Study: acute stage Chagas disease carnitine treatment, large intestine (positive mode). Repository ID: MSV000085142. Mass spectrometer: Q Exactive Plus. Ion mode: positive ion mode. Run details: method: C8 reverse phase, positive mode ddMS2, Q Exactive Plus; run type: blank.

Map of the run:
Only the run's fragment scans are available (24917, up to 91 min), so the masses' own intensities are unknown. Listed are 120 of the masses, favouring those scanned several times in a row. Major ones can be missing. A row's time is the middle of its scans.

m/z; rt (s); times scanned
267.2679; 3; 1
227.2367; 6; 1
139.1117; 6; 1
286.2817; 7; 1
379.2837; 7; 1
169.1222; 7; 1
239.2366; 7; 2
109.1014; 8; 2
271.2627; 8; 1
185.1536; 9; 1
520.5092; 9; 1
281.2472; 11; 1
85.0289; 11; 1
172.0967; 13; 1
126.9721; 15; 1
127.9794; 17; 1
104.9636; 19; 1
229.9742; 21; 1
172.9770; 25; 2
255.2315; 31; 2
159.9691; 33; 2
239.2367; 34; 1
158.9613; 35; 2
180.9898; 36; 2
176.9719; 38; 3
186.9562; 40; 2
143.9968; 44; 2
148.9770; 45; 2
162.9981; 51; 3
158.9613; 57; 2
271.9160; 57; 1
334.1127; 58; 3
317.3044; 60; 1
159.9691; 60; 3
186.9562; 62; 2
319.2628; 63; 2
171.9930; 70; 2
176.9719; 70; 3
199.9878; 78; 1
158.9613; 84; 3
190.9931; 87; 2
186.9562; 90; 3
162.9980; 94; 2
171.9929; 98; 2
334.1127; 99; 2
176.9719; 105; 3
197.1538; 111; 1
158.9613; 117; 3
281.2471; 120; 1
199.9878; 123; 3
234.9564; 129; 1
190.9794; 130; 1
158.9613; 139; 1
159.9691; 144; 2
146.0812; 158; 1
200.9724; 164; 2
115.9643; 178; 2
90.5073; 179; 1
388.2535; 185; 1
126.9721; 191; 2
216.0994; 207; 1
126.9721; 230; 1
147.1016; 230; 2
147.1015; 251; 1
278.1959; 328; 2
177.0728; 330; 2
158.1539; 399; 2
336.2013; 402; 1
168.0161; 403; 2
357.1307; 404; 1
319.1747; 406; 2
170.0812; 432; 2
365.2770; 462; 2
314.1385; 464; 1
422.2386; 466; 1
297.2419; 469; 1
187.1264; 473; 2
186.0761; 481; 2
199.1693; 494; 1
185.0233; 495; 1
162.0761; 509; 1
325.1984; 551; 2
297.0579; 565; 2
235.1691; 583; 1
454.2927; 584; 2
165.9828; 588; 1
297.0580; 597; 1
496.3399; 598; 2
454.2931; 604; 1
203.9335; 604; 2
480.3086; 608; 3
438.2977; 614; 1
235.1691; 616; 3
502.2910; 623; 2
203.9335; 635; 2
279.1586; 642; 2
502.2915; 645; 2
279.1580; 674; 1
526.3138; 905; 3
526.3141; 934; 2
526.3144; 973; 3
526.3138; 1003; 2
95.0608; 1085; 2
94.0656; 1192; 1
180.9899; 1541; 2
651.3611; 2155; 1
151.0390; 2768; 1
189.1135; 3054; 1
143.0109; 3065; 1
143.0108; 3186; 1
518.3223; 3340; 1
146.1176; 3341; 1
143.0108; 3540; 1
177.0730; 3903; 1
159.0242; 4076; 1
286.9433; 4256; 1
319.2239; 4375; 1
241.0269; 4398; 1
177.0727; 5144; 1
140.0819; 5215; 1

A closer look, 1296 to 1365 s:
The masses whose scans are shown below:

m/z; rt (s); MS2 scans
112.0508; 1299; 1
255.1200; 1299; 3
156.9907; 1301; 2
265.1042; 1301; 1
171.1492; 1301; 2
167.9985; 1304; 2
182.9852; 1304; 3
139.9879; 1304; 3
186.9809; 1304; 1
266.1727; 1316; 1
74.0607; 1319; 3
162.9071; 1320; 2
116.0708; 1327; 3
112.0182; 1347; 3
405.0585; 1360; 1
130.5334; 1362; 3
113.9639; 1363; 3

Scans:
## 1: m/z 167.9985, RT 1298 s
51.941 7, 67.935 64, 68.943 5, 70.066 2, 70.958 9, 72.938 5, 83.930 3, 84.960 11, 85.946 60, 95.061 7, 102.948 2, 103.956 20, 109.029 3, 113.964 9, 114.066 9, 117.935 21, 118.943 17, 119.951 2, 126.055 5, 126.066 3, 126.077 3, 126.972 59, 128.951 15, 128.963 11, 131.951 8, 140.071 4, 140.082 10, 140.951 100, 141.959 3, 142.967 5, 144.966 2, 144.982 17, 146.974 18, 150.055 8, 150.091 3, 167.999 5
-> Reads as inorganic or metal-containing ion. Estimated probability 0.80.

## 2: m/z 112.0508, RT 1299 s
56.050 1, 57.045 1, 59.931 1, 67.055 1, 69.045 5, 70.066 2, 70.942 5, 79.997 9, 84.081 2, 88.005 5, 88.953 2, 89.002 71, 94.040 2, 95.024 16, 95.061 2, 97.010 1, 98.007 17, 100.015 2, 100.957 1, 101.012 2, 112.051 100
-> Ion formula probably C4H6N3O+.

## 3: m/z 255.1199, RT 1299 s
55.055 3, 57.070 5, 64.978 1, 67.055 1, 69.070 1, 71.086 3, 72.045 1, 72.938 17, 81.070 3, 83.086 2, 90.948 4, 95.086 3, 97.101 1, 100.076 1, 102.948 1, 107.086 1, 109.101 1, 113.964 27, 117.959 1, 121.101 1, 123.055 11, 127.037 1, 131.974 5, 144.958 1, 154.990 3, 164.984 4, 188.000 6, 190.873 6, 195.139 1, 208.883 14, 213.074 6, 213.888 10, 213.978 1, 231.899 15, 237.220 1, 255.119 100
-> Precursor loses C3H6 to 213.074. Fragments with one fitting formula: 123.055 C6H7N2O+, 109.101 C8H13+, 95.086 C7H11+, 83.086 C6H11+, 81.070 C6H9+, 71.086 C5H11+, 69.070 C5H9+, 67.055 C5H7+, 55.055 C4H7+. No confident formula. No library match.

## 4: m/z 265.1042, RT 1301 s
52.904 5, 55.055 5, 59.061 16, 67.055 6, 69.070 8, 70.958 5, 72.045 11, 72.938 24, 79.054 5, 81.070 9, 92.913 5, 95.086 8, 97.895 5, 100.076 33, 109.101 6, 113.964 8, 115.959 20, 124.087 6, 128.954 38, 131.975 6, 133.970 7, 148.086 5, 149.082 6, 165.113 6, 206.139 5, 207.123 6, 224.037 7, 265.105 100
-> Fragments with one fitting formula: 165.113 C8H13N4+, 149.082 C7H9N4+, 124.087 C6H10N3+, 109.101 C8H13+, 100.076 C5H10NO+, 95.086 C7H11+, 81.070 C6H9+, 79.054 C6H7+, 72.045 C3H6NO+, 69.070 C5H9+, 67.055 C5H7+. No confident formula. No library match.

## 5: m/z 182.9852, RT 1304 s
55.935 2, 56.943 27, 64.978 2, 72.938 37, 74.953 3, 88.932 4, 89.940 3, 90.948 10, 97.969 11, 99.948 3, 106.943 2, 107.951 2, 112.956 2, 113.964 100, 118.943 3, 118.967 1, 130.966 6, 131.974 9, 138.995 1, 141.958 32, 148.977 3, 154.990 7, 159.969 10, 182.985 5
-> Reads as inorganic or metal-containing ion. Estimated probability 0.80.

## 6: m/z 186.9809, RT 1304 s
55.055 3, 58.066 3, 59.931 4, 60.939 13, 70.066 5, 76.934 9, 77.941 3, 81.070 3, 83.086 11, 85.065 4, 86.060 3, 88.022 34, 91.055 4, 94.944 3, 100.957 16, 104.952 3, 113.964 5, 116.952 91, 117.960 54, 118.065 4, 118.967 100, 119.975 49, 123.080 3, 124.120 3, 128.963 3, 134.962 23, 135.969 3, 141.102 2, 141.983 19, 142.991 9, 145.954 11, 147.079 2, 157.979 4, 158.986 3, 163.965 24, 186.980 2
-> Reads as inorganic or metal-containing ion. Estimated probability 0.80.

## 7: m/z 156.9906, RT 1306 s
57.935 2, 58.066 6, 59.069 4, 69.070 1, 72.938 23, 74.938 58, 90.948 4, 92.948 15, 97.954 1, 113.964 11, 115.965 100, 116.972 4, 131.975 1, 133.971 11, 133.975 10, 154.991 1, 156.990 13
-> Reads as inorganic or metal-containing ion. Estimated probability 0.80.

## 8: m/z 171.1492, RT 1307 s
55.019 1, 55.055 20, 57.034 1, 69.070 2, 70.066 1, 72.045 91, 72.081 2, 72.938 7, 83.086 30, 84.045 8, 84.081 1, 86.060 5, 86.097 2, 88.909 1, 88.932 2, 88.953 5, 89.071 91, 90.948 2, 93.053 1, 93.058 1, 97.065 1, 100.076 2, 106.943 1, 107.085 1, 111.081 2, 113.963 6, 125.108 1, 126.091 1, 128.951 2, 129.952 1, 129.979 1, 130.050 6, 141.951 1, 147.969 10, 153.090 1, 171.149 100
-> Tentatively 3-Cyclohexyl-1,1-dimethylurea, CN(C)C(=O)NC1CCCCC1 (C9H18N2O, [M+H]+). Estimated probability 0.55.
Fragment ions:
171.149 precursor
89.071 C3H9N2O+
86.060 C4H8NO+
84.045 C4H6NO+
83.086 C6H11+
72.045 C3H6NO+
55.055 C4H7+
Structure candidates for C9H18N2O [M+H]+, most likely first:
3-Cyclohexyl-1,1-dimethylurea, CN(C)C(=O)NC1CCCCC1 55%
something else 45%

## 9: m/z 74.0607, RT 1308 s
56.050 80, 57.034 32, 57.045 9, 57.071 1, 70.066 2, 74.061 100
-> Ion formula probably C3H8NO+. Estimated probability 0.83.
Fragment ions:
74.061 precursor
57.034 C3H5O+
56.050 C3H6N+
Structure candidates for C3H7NO [M+H]+, most likely first:
2-aminoprop-2-en-1-ol, C=C(N)CO 9%
N-Methylacetamide, CNC(C)=O 8%
Propanamide, CCC(N)=O 7%
Aminoacetone, CC(=O)CN 6%
3-aminoprop-2-en-1-ol, NC=CCO 6%
something else 64%

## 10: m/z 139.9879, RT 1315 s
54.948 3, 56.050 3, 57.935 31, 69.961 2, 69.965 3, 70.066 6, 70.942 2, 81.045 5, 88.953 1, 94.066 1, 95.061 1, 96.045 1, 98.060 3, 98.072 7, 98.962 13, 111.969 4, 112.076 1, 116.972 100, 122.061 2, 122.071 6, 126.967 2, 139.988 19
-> Reads as inorganic or metal-containing ion. This scan alone may not settle the call. Estimated probability 0.78.

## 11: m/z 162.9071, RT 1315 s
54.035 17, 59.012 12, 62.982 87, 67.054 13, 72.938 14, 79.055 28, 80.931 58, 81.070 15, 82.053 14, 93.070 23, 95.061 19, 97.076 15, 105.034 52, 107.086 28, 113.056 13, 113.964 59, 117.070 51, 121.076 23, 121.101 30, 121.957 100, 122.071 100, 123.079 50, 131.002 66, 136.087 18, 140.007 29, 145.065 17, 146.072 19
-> No confident formula. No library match.

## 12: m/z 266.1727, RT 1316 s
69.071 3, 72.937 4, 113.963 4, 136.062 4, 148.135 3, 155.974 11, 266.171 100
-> The ion is C13H25NNaO3+. Another ion of the same compound would help confirm this.

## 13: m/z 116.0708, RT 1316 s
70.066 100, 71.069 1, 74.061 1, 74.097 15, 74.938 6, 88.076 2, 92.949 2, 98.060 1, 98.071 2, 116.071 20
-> Likely Proline, O=C(O)C1CCCN1 or a close isomer (C5H9NO2, [M+H]+). Estimated probability 0.81. Likely class: Carboxylic acids and derivatives.
Fragment ions:
116.071 precursor
70.066 C4H8N+
Structure candidates for C5H9NO2 [M+H]+, most likely first:
Proline, O=C(O)C1CCCN1 40%
2-(prop-1-enylamino)acetic acid, CC=CNCC(=O)O 3%
something else 57%

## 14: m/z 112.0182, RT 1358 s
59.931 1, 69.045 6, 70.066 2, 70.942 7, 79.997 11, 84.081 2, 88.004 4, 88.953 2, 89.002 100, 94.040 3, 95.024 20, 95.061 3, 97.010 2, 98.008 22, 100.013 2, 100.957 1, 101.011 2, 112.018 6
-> No confident formula. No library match.

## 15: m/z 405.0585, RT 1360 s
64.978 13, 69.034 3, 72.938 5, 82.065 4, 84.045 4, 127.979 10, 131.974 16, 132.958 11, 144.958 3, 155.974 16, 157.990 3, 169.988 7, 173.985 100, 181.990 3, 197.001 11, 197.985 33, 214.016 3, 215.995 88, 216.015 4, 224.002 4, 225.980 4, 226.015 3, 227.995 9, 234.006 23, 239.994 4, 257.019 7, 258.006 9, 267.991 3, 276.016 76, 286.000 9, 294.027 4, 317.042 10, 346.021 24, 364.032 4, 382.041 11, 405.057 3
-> Precursor loses C5H7NO3 to 276.016. Candidate ion formulas, none certain: C12H20N2NaO8P2+, score 0.08. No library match.

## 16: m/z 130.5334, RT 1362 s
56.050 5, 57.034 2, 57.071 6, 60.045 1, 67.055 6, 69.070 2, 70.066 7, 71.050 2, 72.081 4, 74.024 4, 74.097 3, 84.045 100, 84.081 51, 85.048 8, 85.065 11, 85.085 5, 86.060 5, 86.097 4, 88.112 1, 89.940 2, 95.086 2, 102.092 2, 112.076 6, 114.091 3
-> No confident formula. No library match.

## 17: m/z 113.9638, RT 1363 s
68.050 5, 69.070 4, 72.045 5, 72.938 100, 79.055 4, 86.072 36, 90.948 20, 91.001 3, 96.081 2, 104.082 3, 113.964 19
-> Probably not a sample metabolite as such: iron adduct ion, FeC2H4NO+. Estimated probability 0.97.

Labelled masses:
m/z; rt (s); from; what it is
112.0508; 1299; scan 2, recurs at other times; tentatively C4H6N3O+ (perhaps background, or a peak's tail)
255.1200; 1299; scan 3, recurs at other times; unknown (perhaps background, or a peak's tail)
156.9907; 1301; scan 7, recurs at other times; probably an inorganic or metal-containing ion (perhaps background, or a peak's tail)
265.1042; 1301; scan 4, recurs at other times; unknown (perhaps background, or a peak's tail)
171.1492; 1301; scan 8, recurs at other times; tentatively 3-Cyclohexyl-1,1-dimethylurea, C9H18N2O [M+H]+ (perhaps background, or a peak's tail)
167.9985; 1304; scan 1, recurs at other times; probably an inorganic or metal-containing ion (perhaps background, or a peak's tail)
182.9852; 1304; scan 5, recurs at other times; probably an inorganic or metal-containing ion (perhaps background, or a peak's tail)
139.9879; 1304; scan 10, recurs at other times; probably an inorganic or metal-containing ion (perhaps background, or a peak's tail)
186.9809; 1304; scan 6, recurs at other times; probably an inorganic or metal-containing ion (perhaps background, or a peak's tail)
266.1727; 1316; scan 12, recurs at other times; probably C13H25NNaO3+ (perhaps background, or a peak's tail)
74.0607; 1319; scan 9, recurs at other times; tentatively C3H8NO+ (perhaps background, or a peak's tail)
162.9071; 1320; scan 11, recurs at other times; unknown (perhaps background, or a peak's tail)
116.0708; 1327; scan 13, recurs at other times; likely Proline or an isomer, C5H9NO2 [M+H]+ (perhaps background, or a peak's tail)
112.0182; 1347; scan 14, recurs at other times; unknown (perhaps background, or a peak's tail)
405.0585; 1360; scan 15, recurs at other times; unknown (perhaps background, or a peak's tail)
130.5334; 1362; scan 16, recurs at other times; unknown (perhaps background, or a peak's tail)
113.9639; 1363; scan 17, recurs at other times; probably an iron adduct ion (perhaps background, or a peak's tail)